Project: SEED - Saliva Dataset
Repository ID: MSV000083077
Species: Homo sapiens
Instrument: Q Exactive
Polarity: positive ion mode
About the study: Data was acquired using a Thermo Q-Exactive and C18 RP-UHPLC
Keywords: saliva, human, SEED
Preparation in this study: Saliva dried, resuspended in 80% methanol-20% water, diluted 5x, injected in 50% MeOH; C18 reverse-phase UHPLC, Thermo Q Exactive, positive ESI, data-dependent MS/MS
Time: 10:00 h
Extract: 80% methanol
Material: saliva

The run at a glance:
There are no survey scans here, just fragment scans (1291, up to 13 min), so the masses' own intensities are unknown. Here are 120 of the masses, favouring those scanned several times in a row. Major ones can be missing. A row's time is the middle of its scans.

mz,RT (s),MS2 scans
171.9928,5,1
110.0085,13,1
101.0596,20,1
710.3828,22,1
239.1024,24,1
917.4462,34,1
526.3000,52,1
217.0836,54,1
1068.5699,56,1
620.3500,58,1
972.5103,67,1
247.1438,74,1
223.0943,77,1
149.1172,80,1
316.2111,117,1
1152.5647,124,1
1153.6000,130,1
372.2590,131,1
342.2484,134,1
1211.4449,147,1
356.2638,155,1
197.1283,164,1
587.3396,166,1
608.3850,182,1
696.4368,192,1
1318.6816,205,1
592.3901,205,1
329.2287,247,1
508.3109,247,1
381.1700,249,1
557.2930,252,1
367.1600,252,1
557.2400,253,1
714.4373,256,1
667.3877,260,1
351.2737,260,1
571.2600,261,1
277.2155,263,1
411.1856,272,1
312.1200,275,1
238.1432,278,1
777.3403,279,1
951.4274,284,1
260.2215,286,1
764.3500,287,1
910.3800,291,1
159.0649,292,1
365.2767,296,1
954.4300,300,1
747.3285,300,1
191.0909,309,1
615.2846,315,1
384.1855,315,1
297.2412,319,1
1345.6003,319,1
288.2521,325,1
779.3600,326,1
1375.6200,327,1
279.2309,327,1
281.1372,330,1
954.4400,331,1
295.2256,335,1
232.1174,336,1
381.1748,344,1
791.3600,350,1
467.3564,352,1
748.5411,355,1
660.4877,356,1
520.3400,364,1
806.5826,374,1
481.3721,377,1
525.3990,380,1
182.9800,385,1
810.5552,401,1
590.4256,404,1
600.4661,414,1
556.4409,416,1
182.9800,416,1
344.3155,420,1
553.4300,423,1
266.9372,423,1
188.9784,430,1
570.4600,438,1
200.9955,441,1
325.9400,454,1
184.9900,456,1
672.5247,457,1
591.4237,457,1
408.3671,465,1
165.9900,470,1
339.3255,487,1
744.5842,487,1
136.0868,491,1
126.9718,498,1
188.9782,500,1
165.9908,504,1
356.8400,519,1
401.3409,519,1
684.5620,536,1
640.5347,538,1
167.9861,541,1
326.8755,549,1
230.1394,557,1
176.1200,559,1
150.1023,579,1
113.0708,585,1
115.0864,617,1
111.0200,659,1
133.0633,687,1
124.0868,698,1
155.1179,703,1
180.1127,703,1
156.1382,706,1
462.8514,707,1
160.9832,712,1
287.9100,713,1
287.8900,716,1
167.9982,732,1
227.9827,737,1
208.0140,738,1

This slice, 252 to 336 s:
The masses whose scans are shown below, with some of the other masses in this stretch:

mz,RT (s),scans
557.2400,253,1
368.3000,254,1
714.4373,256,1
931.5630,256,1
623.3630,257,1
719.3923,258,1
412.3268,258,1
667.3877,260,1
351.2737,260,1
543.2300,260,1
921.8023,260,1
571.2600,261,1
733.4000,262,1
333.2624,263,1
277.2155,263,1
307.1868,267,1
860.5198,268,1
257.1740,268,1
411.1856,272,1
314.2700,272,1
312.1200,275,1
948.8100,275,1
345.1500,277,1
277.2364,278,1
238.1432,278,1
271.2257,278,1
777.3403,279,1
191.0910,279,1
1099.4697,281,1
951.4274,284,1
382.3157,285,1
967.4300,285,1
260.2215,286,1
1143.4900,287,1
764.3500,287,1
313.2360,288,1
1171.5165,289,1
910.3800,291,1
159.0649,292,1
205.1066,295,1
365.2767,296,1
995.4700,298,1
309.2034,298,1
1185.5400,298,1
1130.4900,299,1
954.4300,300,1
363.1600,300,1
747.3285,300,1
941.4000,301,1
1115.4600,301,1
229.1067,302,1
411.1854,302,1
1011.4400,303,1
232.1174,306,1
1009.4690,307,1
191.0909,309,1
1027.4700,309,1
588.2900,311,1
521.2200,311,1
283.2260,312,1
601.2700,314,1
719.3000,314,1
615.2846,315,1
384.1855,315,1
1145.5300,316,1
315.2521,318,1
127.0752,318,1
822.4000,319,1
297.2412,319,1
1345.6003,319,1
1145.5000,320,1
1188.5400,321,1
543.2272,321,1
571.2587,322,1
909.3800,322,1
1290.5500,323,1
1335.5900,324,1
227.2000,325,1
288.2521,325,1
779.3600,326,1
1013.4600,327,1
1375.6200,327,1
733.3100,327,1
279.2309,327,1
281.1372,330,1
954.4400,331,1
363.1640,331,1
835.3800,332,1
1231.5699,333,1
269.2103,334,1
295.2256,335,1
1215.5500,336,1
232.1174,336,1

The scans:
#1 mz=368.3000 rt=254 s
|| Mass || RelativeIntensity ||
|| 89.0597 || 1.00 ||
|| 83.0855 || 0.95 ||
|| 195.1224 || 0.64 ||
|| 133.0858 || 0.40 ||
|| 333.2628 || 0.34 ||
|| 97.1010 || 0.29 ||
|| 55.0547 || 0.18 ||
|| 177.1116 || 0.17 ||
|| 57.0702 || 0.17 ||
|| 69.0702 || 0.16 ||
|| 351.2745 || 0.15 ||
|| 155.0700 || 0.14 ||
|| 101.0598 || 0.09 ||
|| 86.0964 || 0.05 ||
Likely formula C18H38O6 ([M+NH4]+, ion C18H42NO6+). (p = 0.98).
Peak formulas, by exact mass: 55.0547 C4H7+ | 57.0702 C4H9+ | 69.0702 C5H9+ | 83.0855 C6H11+ | 89.0597 C4H9O2+ | 97.1010 C7H13+ | 101.0598 C5H9O2+ | 133.0858 C6H13O3+ | 155.0700 C8H11O3+ | 177.1116 C8H17O4+ | 195.1224 C8H19O5+ | 333.2628 C18H37O5+ (loss of H2O + NH3) | 351.2745 C18H39O6+ (loss of NH3)
Chance of each structure for C18H38O6 [M+NH4]+: 0.08 OCCCCCCCCCCOCCOCCOCCOCCO (in silico) | 0.03 1-[2-[2-[2-(2-hydroxyethoxy)ethoxy]ethoxy]ethoxy]decan-2-ol, CCCCCCCCC(O)COCCOCCOCCOCCO | 0.89 other

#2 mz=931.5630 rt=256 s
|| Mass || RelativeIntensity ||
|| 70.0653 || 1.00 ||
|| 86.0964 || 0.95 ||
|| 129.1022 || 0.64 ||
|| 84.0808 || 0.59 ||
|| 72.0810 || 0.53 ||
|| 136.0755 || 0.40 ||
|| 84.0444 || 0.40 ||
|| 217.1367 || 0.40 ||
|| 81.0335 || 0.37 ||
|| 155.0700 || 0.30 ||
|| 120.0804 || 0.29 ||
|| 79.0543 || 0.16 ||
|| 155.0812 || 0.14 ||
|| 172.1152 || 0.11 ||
Low-mass fragments fit 129.1022 C6H13N2O+, 120.0804 C8H10N+, 86.0964 C5H12N+, 84.0808 C5H10N+, 84.0444 C4H6NO+, 81.0335 C5H5O+, 79.0543 C6H7+, 72.0810 C4H10N+, 70.0653 C4H8N+. No formula scored well. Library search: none.

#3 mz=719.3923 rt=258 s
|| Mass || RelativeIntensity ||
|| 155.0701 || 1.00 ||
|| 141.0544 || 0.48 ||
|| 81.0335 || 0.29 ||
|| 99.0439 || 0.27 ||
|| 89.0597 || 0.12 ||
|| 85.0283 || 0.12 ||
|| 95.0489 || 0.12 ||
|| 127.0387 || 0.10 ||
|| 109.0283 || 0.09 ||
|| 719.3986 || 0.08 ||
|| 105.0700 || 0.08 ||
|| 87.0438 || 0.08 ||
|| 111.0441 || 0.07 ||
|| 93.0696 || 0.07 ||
Low-mass fragments fit 111.0441 C6H7O2+, 109.0283 C6H5O2+, 105.0700 C8H9+, 93.0696 C7H9+, 89.0597 C4H9O2+, 87.0438 C4H7O2+, 85.0283 C4H5O2+, 81.0335 C5H5O+. No formula scored well. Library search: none.

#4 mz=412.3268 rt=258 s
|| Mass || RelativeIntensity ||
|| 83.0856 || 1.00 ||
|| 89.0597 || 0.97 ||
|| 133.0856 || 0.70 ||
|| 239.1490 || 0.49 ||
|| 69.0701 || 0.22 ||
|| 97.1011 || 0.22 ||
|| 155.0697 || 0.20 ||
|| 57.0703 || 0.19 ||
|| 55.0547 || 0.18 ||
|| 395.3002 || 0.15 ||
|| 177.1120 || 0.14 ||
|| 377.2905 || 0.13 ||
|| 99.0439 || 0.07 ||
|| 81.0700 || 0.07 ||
Likely formula C20H42O7 ([M+NH4]+, ion C20H46NO7+). (p = 0.98).
Peak formulas, by exact mass: 55.0547 C4H7+ | 57.0703 C4H9+ | 69.0701 C5H9+ | 81.0700 C6H9+ | 83.0856 C6H11+ | 89.0597 C4H9O2+ | 97.1011 C7H13+ | 99.0439 C5H7O2+ | 133.0856 C6H13O3+ | 155.0697 C8H11O3+ | 177.1120 C8H17O4+ | 239.1490 C10H23O6+ | 377.2905 C20H41O6+ (loss of H2O + NH3) | 395.3002 C20H43O7+ (loss of NH3)
Chance of each structure for C20H42O7 [M+NH4]+: 0.09 OCCCCCCCCCCOCCOCCOCCOCCOCCO (in silico) | 0.07 CCCCCCCCC(O)COCCOCCOCCOCCOCCO | 0.84 other

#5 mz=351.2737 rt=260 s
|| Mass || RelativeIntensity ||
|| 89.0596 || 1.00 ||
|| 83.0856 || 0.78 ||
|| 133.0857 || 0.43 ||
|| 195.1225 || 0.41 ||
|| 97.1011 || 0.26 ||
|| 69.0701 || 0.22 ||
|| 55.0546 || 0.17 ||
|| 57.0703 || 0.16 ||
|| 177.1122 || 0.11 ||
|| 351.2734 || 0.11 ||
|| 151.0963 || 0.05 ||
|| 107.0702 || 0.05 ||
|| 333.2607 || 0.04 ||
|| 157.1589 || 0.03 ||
Likely formula C18H38O6 ([M+H]+, ion C18H39O6+). (p = 0.99).
Peak formulas, by exact mass: 55.0546 C4H7+ | 57.0703 C4H9+ | 69.0701 C5H9+ | 83.0856 C6H11+ | 89.0596 C4H9O2+ | 97.1011 C7H13+ | 107.0702 C4H11O3+ | 133.0857 C6H13O3+ | 151.0963 C6H15O4+ | 177.1122 C8H17O4+ | 195.1225 C8H19O5+ | 351.2734 C18H39O6+ (precursor)
Chance of each structure for C18H38O6 [M+H]+: 0.16 OCCCCCCCCCCOCCOCCOCCOCCO (in silico) | 0.03 1-[2-[2-[2-(2-hydroxyethoxy)ethoxy]ethoxy]ethoxy]decan-2-ol, CCCCCCCCC(O)COCCOCCOCCOCCO | 0.81 other

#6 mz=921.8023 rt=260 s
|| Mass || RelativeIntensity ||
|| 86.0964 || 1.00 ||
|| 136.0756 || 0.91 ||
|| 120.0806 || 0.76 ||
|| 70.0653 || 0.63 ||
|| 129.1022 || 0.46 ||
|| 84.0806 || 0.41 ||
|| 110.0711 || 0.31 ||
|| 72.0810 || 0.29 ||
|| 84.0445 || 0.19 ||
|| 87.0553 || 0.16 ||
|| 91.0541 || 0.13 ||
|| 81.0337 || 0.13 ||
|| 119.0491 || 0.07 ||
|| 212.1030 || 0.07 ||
Low-mass fragments fit 136.0756 C8H10NO+, 129.1022 C6H13N2O+, 120.0806 C8H10N+, 110.0711 C5H8N3+, 91.0541 C7H7+, 87.0553 C3H7N2O+, 86.0964 C5H12N+, 84.0806 C5H10N+, 84.0445 C4H6NO+, 81.0337 C5H5O+, 72.0810 C4H10N+, 70.0653 C4H8N+. No formula scored well. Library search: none.

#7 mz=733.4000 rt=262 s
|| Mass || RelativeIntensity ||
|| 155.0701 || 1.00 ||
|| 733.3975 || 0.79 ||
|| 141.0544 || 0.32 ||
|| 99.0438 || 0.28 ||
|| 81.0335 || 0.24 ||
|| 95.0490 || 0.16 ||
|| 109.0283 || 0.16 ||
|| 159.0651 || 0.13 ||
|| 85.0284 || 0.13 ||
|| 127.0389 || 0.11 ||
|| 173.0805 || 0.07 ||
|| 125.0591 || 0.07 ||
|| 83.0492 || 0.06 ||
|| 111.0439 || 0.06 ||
[M+Na]+ of C34H62O15; best candidate, uncertain: OCCOCCOCCOCCOCCOCCOCCOCCOCCOCCOCCOCCOCCOCCOc1ccccc1. (p = 0.50). Class: Phenol ethers. This ion alone may not settle the call.
Peak formulas, by exact mass: 81.0335 C5H5O+ | 83.0492 C5H7O+ | 85.0284 C4H5O2+ | 95.0490 C6H7O+ | 99.0438 C5H7O2+ | 109.0283 C6H5O2+ | 111.0439 C6H7O2+ | 125.0591 C7H9O2+ | 127.0389 C6H7O3+ | 141.0544 C7H9O3+ | 155.0701 C8H11O3+ | 159.0651 C7H11O4+ | 173.0805 C8H13O4+ | 733.3975 C34H62NaO15+ (precursor)

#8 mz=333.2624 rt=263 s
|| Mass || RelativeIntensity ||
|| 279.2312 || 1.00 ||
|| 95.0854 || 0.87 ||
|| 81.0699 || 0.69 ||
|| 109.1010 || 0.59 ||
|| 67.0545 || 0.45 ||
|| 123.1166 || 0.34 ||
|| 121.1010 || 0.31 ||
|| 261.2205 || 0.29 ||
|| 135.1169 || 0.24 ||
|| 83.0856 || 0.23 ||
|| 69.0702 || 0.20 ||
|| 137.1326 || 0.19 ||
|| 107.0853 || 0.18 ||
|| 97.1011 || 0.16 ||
Comes out with scan 5, and the two masses fit one molecule, C18H38O6, as [M+H]+ there and [M+H-H2O]+ here. The ion is then C18H37O5+.
Peak formulas, by exact mass: 67.0545 C5H7+ | 69.0702 C5H9+ | 81.0699 C6H9+ | 83.0856 C6H11+ | 95.0854 C7H11+ | 97.1011 C7H13+ | 107.0853 C8H11+ | 109.1010 C8H13+ | 121.1010 C9H13+ | 123.1166 C9H15+ | 135.1169 C10H15+ | 137.1326 C10H17+ | 261.2205 C18H29O+ | 279.2312 C18H31O2+ (loss of 3 H2O)

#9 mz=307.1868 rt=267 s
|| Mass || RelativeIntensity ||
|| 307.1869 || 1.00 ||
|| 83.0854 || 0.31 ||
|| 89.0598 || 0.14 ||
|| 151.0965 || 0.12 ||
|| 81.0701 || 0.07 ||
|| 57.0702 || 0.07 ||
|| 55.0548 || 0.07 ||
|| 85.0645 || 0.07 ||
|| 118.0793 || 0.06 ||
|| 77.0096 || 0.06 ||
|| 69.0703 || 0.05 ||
Low-mass fragments fit 89.0598 C4H9O2+, 83.0854 C6H11+, 81.0701 C6H9+, 69.0703 C5H9+, 57.0702 C4H9+, 55.0548 C4H7+. Tentative formulas, best first: C13H27N2O6+, score 0.21. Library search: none.

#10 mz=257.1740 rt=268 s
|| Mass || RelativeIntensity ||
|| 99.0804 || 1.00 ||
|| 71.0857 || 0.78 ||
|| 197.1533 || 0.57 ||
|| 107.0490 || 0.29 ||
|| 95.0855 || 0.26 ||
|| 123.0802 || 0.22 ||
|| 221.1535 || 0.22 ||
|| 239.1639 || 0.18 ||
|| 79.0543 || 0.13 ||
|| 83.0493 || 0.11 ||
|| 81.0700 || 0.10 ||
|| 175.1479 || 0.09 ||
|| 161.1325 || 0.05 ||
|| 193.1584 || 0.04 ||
Ion formula C14H25O4+; adduct and structure open. (p = 0.99).
Peak formulas, by exact mass: 71.0857 C5H11+ | 79.0543 C6H7+ | 81.0700 C6H9+ | 83.0493 C5H7O+ | 95.0855 C7H11+ | 99.0804 C6H11O+ | 107.0490 C7H7O+ | 123.0802 C8H11O+ | 161.1325 C12H17+ | 175.1479 C13H19+ | 193.1584 C13H21O+ (loss of CH2O2 + H2O) | 197.1533 C12H21O2+ (loss of C2H4O2) | 221.1535 C14H21O2+ (loss of 2 H2O) | 239.1639 C14H23O3+ (loss of H2O)

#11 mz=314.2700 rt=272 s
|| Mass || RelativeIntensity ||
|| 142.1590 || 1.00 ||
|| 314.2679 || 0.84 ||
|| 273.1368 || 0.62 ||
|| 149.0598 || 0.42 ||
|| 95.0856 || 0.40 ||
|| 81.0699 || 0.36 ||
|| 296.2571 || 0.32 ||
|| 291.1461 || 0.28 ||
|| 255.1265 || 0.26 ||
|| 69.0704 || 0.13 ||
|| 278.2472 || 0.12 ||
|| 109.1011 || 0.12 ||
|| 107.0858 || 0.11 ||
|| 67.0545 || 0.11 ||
Best ion formula, uncertain: C18H36NO3+. (p = 0.66).
Peak formulas, by exact mass: 67.0545 C5H7+ | 69.0704 C5H9+ | 81.0699 C6H9+ | 95.0856 C7H11+ | 107.0858 C8H11+ | 109.1011 C8H13+ | 142.1590 C9H20N+ | 278.2472 C18H32NO+ (loss of 2 H2O) | 296.2571 C18H34NO2+ (loss of H2O) | 314.2679 C18H36NO3+ (precursor)

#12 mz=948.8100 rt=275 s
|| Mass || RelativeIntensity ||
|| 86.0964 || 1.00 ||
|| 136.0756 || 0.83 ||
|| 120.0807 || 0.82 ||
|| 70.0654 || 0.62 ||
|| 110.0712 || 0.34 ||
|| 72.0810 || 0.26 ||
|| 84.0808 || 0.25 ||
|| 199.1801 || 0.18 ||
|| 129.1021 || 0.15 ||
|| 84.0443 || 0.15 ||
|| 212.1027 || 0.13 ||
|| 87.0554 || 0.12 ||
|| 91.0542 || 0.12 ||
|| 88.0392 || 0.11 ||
Low-mass fragments fit 136.0756 C8H10NO+, 129.1021 C6H13N2O+, 120.0807 C8H10N+, 110.0712 C5H8N3+, 91.0542 C7H7+, 88.0392 C3H6NO2+, 87.0554 C3H7N2O+, 86.0964 C5H12N+, 84.0808 C5H10N+, 84.0443 C4H6NO+, 72.0810 C4H10N+, 70.0654 C4H8N+. No formula scored well. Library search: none.

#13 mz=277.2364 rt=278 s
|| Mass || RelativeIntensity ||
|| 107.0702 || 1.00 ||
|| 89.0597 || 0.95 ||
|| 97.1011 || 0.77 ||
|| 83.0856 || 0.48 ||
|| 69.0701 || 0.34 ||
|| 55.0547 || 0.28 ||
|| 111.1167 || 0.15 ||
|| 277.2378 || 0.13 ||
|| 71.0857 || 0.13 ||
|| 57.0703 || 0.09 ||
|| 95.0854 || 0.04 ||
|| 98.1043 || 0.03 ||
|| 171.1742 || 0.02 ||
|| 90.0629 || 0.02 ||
Likely formula C15H32O4 ([M+H]+, ion C15H33O4+). (p = 0.96).
Peak formulas, by exact mass: 55.0547 C4H7+ | 57.0703 C4H9+ | 69.0701 C5H9+ | 71.0857 C5H11+ | 83.0856 C6H11+ | 95.0854 C7H11+ | 97.1011 C7H13+ | 107.0702 C4H11O3+ | 111.1167 C8H15+ | 277.2378 C15H33O4+ (precursor)
Chance of each structure for C15H32O4 [M+H]+: 0.07 OCCCCCCCCCCCOCCOCCO (in silico) | 0.06 1-[2-(2-hydroxyethoxy)ethoxy]undecan-2-ol, CCCCCCCCCC(O)COCCOCCO | 0.87 other

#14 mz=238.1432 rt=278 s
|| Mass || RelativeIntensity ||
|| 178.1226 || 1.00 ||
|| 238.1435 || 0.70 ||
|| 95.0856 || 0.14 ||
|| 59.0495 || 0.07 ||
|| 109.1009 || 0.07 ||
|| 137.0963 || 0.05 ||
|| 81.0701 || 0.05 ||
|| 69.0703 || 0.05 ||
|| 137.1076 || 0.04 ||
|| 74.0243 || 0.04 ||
Best ion formula, uncertain: C13H20NO3+. (p = 0.58).
Peak formulas, by exact mass: 59.0495 C3H7O+ | 69.0703 C5H9+ | 81.0701 C6H9+ | 95.0856 C7H11+ | 109.1009 C8H13+ | 137.0963 C9H13O+ | 178.1226 C11H16NO+ (loss of C2H4O2) | 238.1435 C13H20NO3+ (precursor)

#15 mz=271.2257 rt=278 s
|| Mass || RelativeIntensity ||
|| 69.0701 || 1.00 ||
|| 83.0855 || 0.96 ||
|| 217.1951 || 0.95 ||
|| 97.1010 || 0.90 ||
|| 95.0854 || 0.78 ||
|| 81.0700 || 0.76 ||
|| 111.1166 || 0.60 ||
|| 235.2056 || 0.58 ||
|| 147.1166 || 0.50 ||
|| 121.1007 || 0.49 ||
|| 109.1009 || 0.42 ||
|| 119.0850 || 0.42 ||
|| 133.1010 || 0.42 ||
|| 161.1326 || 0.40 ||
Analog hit: 12-Hydroxy lauric acid | O=C(O)CCCCCCCCCCCO | [M+H]+ | delta +54.0470 | +C4H6. So [M+H]+ of C16H30O3. The formula is firmer than the structure.
Peak formulas, by exact mass: 69.0701 C5H9+ | 81.0700 C6H9+ | 83.0855 C6H11+ | 95.0854 C7H11+ | 97.1010 C7H13+ | 109.1009 C8H13+ | 111.1166 C8H15+ | 121.1007 C9H13+ | 133.1010 C10H13+ | 147.1166 C11H15+ | 217.1951 C16H25+ (loss of 3 H2O) | 235.2056 C16H27O+ (loss of 2 H2O)

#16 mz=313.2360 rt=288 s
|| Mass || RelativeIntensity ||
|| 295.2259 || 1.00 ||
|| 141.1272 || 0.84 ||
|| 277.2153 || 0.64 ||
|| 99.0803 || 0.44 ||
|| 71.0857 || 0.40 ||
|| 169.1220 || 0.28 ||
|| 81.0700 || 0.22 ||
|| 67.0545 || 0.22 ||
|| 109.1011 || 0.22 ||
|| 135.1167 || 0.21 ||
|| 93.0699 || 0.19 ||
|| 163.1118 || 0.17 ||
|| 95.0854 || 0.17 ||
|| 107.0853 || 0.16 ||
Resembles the [M+H]+ spectrum of FA 18:2;O (m/z 297.2424); the precursor differs by +O. Ion C18H33O4+, neutral C18H32O4. The scaffold is a hypothesis.
Peak formulas, by exact mass: 67.0545 C5H7+ | 71.0857 C5H11+ | 81.0700 C6H9+ | 93.0699 C7H9+ | 95.0854 C7H11+ | 99.0803 C6H11O+ | 107.0853 C8H11+ | 109.1011 C8H13+ | 135.1167 C10H15+ | 163.1118 C11H15O+ | 169.1220 C10H17O2+ | 277.2153 C18H29O2+ (loss of 2 H2O) | 295.2259 C18H31O3+ (loss of H2O)

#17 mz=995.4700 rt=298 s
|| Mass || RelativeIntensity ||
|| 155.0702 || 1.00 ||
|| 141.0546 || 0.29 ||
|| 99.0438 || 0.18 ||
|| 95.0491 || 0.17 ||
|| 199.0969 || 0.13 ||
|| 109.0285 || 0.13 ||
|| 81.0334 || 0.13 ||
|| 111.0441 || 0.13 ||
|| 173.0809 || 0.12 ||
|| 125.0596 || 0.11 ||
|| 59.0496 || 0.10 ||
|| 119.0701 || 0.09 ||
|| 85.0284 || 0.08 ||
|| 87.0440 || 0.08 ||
Low-mass fragments fit 155.0702 C8H11O3+, 141.0546 C7H9O3+, 125.0596 C7H9O2+, 119.0701 C5H11O3+, 111.0441 C6H7O2+, 109.0285 C6H5O2+, 95.0491 C6H7O+, 87.0440 C4H7O2+, 85.0284 C4H5O2+, 81.0334 C5H5O+, 59.0496 C3H7O+. No formula scored well. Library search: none.

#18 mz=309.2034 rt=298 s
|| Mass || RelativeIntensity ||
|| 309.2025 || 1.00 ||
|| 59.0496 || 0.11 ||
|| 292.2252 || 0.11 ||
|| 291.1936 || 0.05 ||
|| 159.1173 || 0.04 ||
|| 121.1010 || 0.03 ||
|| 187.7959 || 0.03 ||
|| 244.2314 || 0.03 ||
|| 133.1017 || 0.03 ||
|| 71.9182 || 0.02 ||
Best ion formula, uncertain: C16H30NaO4+. (p = 0.67).
Peak formulas, by exact mass: 59.0496 C3H7O+ | 121.1010 C9H13+ | 133.1017 C10H13+ | 159.1173 C12H15+ | 291.1936 C16H28NaO3+ (loss of H2O) | 309.2025 C16H30NaO4+ (precursor)
Chance of each structure for C16H30O4 [M+Na]+: 0.10 2-methoxyethyl 12-oxotridecanoate, COCCOC(=O)CCCCCCCCCCC(C)=O | 0.90 other

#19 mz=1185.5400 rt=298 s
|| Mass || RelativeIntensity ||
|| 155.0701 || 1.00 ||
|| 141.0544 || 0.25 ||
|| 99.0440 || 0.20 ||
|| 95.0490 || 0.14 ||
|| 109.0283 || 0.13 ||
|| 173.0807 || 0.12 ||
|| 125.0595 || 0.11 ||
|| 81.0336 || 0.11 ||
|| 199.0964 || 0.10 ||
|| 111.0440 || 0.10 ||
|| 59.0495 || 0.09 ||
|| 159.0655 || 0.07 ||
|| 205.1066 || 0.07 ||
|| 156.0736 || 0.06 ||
Low-mass fragments fit 111.0440 C6H7O2+, 109.0283 C6H5O2+, 99.0440 C5H7O2+, 95.0490 C6H7O+, 81.0336 C5H5O+, 59.0495 C3H7O+. No formula scored well. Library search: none.

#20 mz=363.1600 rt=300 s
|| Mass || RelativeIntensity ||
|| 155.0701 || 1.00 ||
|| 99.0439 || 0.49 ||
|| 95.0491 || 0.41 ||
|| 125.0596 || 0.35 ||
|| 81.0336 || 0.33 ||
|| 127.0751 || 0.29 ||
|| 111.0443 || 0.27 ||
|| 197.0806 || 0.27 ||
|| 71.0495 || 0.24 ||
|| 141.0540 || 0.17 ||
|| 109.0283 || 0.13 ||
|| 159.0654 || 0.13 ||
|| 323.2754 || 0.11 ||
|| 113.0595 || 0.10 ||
Low-mass fragments fit 155.0701 C8H11O3+, 125.0596 C7H9O2+, 111.0443 C6H7O2+, 109.0283 C6H5O2+, 95.0491 C6H7O+, 81.0336 C5H5O+, 71.0495 C4H7O+. Tentative formulas, best first: C23H23O4+, score 0.29. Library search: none.

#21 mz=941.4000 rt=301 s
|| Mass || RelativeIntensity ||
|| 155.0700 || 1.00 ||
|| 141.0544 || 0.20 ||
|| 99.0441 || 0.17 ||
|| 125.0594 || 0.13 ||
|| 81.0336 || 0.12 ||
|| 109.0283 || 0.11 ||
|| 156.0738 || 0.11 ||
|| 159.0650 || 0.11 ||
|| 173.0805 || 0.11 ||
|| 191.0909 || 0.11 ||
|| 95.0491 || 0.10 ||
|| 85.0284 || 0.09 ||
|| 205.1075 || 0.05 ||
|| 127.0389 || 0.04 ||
Low-mass fragments fit 109.0283 C6H5O2+, 99.0441 C5H7O2+, 95.0491 C6H7O+, 85.0284 C4H5O2+, 81.0336 C5H5O+. No formula scored well. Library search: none.

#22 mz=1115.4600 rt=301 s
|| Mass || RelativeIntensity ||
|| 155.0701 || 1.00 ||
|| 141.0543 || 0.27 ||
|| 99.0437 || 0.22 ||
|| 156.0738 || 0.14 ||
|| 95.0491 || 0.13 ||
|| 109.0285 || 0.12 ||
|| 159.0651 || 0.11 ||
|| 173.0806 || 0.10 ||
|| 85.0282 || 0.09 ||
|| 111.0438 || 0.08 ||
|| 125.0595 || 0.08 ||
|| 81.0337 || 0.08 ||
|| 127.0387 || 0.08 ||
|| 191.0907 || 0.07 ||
Low-mass fragments fit 155.0701 C8H11O3+, 109.0285 C6H5O2+, 95.0491 C6H7O+, 85.0282 C4H5O2+, 81.0337 C5H5O+. No formula scored well. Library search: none.

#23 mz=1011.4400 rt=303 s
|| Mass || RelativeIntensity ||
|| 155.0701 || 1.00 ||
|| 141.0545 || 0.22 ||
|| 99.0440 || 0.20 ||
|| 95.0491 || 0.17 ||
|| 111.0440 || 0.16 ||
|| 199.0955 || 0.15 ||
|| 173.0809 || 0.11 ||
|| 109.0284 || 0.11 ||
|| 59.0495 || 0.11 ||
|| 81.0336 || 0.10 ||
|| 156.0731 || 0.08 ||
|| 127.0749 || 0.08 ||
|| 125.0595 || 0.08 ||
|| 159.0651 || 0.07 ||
Low-mass fragments fit 155.0701 C8H11O3+, 141.0545 C7H9O3+, 111.0440 C6H7O2+, 109.0284 C6H5O2+, 99.0440 C5H7O2+, 95.0491 C6H7O+, 81.0336 C5H5O+, 59.0495 C3H7O+. No formula scored well. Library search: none.

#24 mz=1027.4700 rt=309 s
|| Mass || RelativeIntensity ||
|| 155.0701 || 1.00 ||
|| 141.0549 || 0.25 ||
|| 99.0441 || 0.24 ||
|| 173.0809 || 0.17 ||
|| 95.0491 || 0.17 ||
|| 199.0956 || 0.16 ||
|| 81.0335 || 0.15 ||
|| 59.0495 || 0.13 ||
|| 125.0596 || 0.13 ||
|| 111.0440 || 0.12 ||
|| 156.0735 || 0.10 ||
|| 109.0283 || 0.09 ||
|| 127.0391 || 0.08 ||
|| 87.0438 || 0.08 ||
Low-mass fragments fit 155.0701 C8H11O3+, 141.0549 C7H9O3+, 127.0391 C6H7O3+, 125.0596 C7H9O2+, 111.0440 C6H7O2+, 109.0283 C6H5O2+, 99.0441 C5H7O2+, 95.0491 C6H7O+, 87.0438 C4H7O2+, 81.0335 C5H5O+, 59.0495 C3H7O+. No formula scored well. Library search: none.

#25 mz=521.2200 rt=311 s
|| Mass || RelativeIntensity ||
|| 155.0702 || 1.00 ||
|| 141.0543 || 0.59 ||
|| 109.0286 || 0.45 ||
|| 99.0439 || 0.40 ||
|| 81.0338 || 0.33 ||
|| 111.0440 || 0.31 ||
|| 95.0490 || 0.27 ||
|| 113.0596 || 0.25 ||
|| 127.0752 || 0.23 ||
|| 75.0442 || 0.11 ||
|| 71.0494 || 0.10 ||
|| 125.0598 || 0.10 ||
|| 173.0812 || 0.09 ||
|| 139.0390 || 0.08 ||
Ion formula C23H37O13+; adduct and structure open. (p = 0.93).
Peak formulas, by exact mass: 71.0494 C4H7O+ | 75.0442 C3H7O2+ | 81.0338 C5H5O+ | 95.0490 C6H7O+ | 99.0439 C5H7O2+ | 109.0286 C6H5O2+ | 111.0440 C6H7O2+ | 113.0596 C6H9O2+ | 125.0598 C7H9O2+ | 127.0752 C7H11O2+ | 139.0390 C7H7O3+ | 141.0543 C7H9O3+ | 155.0702 C8H11O3+ | 173.0812 C8H13O4+

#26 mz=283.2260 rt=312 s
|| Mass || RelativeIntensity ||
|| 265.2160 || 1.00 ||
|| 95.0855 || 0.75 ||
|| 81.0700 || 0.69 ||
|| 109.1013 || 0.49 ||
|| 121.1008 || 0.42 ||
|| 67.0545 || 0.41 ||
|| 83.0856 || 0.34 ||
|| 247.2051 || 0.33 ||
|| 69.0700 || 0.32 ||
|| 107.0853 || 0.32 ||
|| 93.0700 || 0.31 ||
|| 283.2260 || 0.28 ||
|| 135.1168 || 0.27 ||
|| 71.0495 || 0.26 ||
Ion formula C17H31O3+; adduct and structure open. (p = 0.99).
Peak formulas, by exact mass: 67.0545 C5H7+ | 69.0700 C5H9+ | 71.0495 C4H7O+ | 81.0700 C6H9+ | 83.0856 C6H11+ | 93.0700 C7H9+ | 95.0855 C7H11+ | 107.0853 C8H11+ | 109.1013 C8H13+ | 121.1008 C9H13+ | 135.1168 C10H15+ | 247.2051 C17H27O+ (loss of 2 H2O) | 265.2160 C17H29O2+ (loss of H2O) | 283.2260 C17H31O3+ (precursor)

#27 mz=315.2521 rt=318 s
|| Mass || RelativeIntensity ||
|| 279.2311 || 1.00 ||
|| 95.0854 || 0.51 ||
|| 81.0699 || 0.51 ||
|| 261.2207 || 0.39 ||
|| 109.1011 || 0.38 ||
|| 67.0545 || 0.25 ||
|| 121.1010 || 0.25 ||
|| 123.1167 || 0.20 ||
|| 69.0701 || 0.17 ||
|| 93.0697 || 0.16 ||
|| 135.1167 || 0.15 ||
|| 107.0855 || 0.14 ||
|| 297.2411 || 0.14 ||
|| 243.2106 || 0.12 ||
Likely formula C18H34O4 ([M+H]+, ion C18H35O4+). (p = 0.81).
Peak formulas, by exact mass: 67.0545 C5H7+ | 69.0701 C5H9+ | 81.0699 C6H9+ | 93.0697 C7H9+ | 95.0854 C7H11+ | 107.0855 C8H11+ | 109.1011 C8H13+ | 121.1010 C9H13+ | 123.1167 C9H15+ | 135.1167 C10H15+ | 243.2106 C18H27+ | 261.2207 C18H29O+ (loss of 3 H2O) | 279.2311 C18H31O2+ (loss of 2 H2O) | 297.2411 C18H33O3+ (loss of H2O)
Chance of each structure for C18H34O4 [M+H]+: 0.10 18-hydroxy-(9,10)-epoxy-octadecanoate, O=C(O)CCCCCCCC1OC1CCCCCCCCO | 0.90 other

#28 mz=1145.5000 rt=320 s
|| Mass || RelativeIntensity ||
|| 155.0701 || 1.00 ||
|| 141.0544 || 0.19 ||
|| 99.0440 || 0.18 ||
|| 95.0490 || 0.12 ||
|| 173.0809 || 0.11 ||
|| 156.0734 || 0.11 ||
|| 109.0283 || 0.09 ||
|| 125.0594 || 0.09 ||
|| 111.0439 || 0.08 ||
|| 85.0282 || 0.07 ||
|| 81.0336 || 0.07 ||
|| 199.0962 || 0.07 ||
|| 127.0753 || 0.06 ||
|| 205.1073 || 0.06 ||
Low-mass fragments fit 155.0701 C8H11O3+, 127.0753 C7H11O2+, 111.0439 C6H7O2+, 109.0283 C6H5O2+, 99.0440 C5H7O2+, 95.0490 C6H7O+, 85.0282 C4H5O2+, 81.0336 C5H5O+. No formula scored well. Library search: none.

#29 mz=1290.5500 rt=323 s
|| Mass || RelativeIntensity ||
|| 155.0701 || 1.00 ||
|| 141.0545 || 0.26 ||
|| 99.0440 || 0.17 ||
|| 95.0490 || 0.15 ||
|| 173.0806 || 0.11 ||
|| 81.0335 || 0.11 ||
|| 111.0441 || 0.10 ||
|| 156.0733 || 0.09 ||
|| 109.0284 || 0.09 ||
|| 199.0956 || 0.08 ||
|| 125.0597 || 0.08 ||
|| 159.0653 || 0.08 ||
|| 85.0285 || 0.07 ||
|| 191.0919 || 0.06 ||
Low-mass fragments fit 155.0701 C8H11O3+, 141.0545 C7H9O3+, 125.0597 C7H9O2+, 111.0441 C6H7O2+, 109.0284 C6H5O2+, 99.0440 C5H7O2+, 85.0285 C4H5O2+, 81.0335 C5H5O+. No formula scored well. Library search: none.

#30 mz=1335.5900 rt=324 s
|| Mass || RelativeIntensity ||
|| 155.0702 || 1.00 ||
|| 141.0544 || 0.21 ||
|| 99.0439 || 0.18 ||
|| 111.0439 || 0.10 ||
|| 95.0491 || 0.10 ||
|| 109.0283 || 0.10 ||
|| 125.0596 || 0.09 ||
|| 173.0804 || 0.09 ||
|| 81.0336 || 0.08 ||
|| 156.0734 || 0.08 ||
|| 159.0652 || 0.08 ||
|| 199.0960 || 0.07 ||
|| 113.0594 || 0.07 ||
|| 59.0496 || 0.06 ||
Low-mass fragments fit 155.0702 C8H11O3+, 125.0596 C7H9O2+, 109.0283 C6H5O2+, 99.0439 C5H7O2+, 95.0491 C6H7O+, 81.0336 C5H5O+, 59.0496 C3H7O+. No formula scored well. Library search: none.

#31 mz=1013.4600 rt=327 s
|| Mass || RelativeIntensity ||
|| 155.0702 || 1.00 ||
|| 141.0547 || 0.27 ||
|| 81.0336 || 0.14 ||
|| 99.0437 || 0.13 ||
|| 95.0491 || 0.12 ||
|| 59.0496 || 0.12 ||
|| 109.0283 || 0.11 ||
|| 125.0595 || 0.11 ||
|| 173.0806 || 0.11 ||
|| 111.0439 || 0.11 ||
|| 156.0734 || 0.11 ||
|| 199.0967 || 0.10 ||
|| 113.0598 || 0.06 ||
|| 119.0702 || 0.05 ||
Low-mass fragments fit 155.0702 C8H11O3+, 141.0547 C7H9O3+, 119.0702 C5H11O3+, 113.0598 C6H9O2+, 111.0439 C6H7O2+, 109.0283 C6H5O2+, 95.0491 C6H7O+, 81.0336 C5H5O+, 59.0496 C3H7O+. No formula scored well. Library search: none.

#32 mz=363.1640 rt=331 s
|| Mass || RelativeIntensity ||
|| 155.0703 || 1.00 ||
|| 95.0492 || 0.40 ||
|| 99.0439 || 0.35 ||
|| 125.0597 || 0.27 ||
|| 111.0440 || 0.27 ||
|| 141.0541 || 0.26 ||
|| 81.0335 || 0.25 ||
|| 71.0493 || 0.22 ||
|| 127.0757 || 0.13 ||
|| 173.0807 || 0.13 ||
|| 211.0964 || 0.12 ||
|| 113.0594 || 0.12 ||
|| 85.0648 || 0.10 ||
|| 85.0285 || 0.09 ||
Ion formula C16H27O9+; adduct and structure open. (p = 0.98).
Peak formulas, by exact mass: 71.0493 C4H7O+ | 81.0335 C5H5O+ | 85.0285 C4H5O2+ | 85.0648 C5H9O+ | 95.0492 C6H7O+ | 99.0439 C5H7O2+ | 111.0440 C6H7O2+ | 113.0594 C6H9O2+ | 125.0597 C7H9O2+ | 127.0757 C7H11O2+ | 141.0541 C7H9O3+ | 155.0703 C8H11O3+ | 173.0807 C8H13O4+ | 211.0964 C11H15O4+

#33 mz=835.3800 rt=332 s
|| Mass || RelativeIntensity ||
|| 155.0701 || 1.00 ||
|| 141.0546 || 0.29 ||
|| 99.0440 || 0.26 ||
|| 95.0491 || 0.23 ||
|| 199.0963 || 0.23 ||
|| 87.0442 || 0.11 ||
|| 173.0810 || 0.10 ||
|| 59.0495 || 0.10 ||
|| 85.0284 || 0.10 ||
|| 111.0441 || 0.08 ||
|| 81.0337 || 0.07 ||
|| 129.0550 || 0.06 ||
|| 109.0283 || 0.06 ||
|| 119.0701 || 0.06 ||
Low-mass fragments fit 155.0701 C8H11O3+, 141.0546 C7H9O3+, 129.0550 C6H9O3+, 119.0701 C5H11O3+, 111.0441 C6H7O2+, 109.0283 C6H5O2+, 99.0440 C5H7O2+, 95.0491 C6H7O+, 87.0442 C4H7O2+, 85.0284 C4H5O2+, 81.0337 C5H5O+, 59.0495 C3H7O+. No formula scored well. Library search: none.

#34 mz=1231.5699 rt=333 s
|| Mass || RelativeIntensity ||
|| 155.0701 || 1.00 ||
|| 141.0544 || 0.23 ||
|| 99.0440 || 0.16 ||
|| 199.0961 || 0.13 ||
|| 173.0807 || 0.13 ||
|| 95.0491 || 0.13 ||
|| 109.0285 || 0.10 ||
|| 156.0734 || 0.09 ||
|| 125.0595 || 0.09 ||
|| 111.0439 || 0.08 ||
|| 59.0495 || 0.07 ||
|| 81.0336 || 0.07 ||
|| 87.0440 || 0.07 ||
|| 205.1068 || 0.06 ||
Low-mass fragments fit 155.0701 C8H11O3+, 109.0285 C6H5O2+, 99.0440 C5H7O2+, 95.0491 C6H7O+, 87.0440 C4H7O2+, 81.0336 C5H5O+, 59.0495 C3H7O+. No formula scored well. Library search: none.

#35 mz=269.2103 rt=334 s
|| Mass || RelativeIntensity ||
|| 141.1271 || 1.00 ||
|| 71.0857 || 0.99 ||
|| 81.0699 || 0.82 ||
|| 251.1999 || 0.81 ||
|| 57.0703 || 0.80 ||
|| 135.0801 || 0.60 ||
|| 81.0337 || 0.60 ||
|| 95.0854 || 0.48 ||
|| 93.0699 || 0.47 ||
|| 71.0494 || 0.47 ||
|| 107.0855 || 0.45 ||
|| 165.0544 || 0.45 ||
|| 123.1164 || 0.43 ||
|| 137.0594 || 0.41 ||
Ion formula C16H29O3+; adduct and structure open. (p = 0.96).
Peak formulas, by exact mass: 57.0703 C4H9+ | 71.0494 C4H7O+ | 71.0857 C5H11+ | 81.0337 C5H5O+ | 81.0699 C6H9+ | 93.0699 C7H9+ | 95.0854 C7H11+ | 107.0855 C8H11+ | 123.1164 C9H15+ | 135.0801 C9H11O+ | 137.0594 C8H9O2+ | 141.1271 C9H17O+ | 251.1999 C16H27O2+ (loss of H2O)

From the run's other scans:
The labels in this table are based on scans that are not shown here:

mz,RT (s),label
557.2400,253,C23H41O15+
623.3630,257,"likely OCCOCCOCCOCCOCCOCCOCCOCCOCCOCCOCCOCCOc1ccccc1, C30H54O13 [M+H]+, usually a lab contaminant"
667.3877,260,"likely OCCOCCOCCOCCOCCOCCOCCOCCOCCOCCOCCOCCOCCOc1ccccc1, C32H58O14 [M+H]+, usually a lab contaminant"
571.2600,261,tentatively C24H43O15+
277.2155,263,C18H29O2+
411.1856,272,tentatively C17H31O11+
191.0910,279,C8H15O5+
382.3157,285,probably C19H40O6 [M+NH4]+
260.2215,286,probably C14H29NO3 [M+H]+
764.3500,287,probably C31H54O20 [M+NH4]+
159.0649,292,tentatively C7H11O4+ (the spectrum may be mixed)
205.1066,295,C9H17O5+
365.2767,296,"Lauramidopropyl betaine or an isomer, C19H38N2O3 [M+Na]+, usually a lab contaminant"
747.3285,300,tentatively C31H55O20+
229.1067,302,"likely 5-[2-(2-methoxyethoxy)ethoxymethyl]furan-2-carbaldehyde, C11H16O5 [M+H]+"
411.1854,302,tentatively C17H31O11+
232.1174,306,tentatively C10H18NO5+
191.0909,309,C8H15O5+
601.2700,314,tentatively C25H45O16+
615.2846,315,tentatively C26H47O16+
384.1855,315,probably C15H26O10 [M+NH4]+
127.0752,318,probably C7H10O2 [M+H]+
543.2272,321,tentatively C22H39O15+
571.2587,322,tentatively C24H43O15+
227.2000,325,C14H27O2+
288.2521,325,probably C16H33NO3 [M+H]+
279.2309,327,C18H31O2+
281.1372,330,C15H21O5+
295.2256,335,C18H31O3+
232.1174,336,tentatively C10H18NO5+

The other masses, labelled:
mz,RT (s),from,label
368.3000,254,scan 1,probably C18H38O6 [M+NH4]+
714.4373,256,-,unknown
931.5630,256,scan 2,unknown
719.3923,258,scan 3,unknown
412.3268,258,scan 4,probably C20H42O7 [M+NH4]+
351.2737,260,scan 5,"probably C18H38O6 [M+H]+, in a PEG-type series, so probably a contaminant"
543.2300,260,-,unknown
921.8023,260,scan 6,unknown
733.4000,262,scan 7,"tentatively OCCOCCOCCOCCOCCOCCOCCOCCOCCOCCOCCOCCOCCOCCOc1ccccc1, C34H62O15 [M+Na]+, usually a lab contaminant"
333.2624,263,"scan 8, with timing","probably [M+H-H2O]+ of the molecule that gives 351.2737 (C18H38O6), in a PEG-type series, so probably a contaminant"
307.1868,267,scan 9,unknown
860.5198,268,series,"probably a PEG-type polymer or detergent, in a series with steps of C2H4O"
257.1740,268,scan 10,C14H25O4+
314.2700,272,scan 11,tentatively C18H36NO3+
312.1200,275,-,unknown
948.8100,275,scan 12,unknown
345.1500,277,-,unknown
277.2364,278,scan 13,probably C15H32O4 [M+H]+
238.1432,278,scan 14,tentatively C13H20NO3+
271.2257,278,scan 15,probably C16H30O3 [M+H]+
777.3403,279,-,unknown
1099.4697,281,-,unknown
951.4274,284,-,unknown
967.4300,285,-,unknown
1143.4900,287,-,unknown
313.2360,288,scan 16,probably C18H32O4 [M+H]+
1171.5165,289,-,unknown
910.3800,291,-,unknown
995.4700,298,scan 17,unknown
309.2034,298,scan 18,tentatively C16H30NaO4+
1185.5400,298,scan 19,unknown
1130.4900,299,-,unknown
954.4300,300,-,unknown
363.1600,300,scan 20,unknown
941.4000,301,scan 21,unknown
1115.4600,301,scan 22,unknown
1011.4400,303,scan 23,unknown
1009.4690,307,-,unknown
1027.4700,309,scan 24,unknown
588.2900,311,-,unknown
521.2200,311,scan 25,C23H37O13+
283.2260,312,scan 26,C17H31O3+
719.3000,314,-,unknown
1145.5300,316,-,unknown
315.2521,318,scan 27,probably C18H34O4 [M+H]+
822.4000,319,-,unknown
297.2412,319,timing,probably [M+H-H2O]+ of the molecule that gives 315.2521 (C18H34O4)
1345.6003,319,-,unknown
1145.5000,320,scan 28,unknown
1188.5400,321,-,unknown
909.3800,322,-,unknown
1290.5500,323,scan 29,unknown
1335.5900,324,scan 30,unknown
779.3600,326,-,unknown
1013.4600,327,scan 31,unknown
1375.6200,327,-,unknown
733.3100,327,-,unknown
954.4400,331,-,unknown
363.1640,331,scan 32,C16H27O9+
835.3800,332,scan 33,unknown
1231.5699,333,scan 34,unknown
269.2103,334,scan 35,C16H29O3+
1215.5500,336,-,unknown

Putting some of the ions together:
- At 260 s, 2 masses probably come from one molecule, C18H38O6, in a PEG-type series, so probably a contaminant: 351.2737 [M+H]+ and 333.2624 [M+H-H2O]+.
- At 318 s, 2 masses probably come from one molecule, C18H34O4: 315.2521 [M+H]+ and 297.2412 [M+H-H2O]+.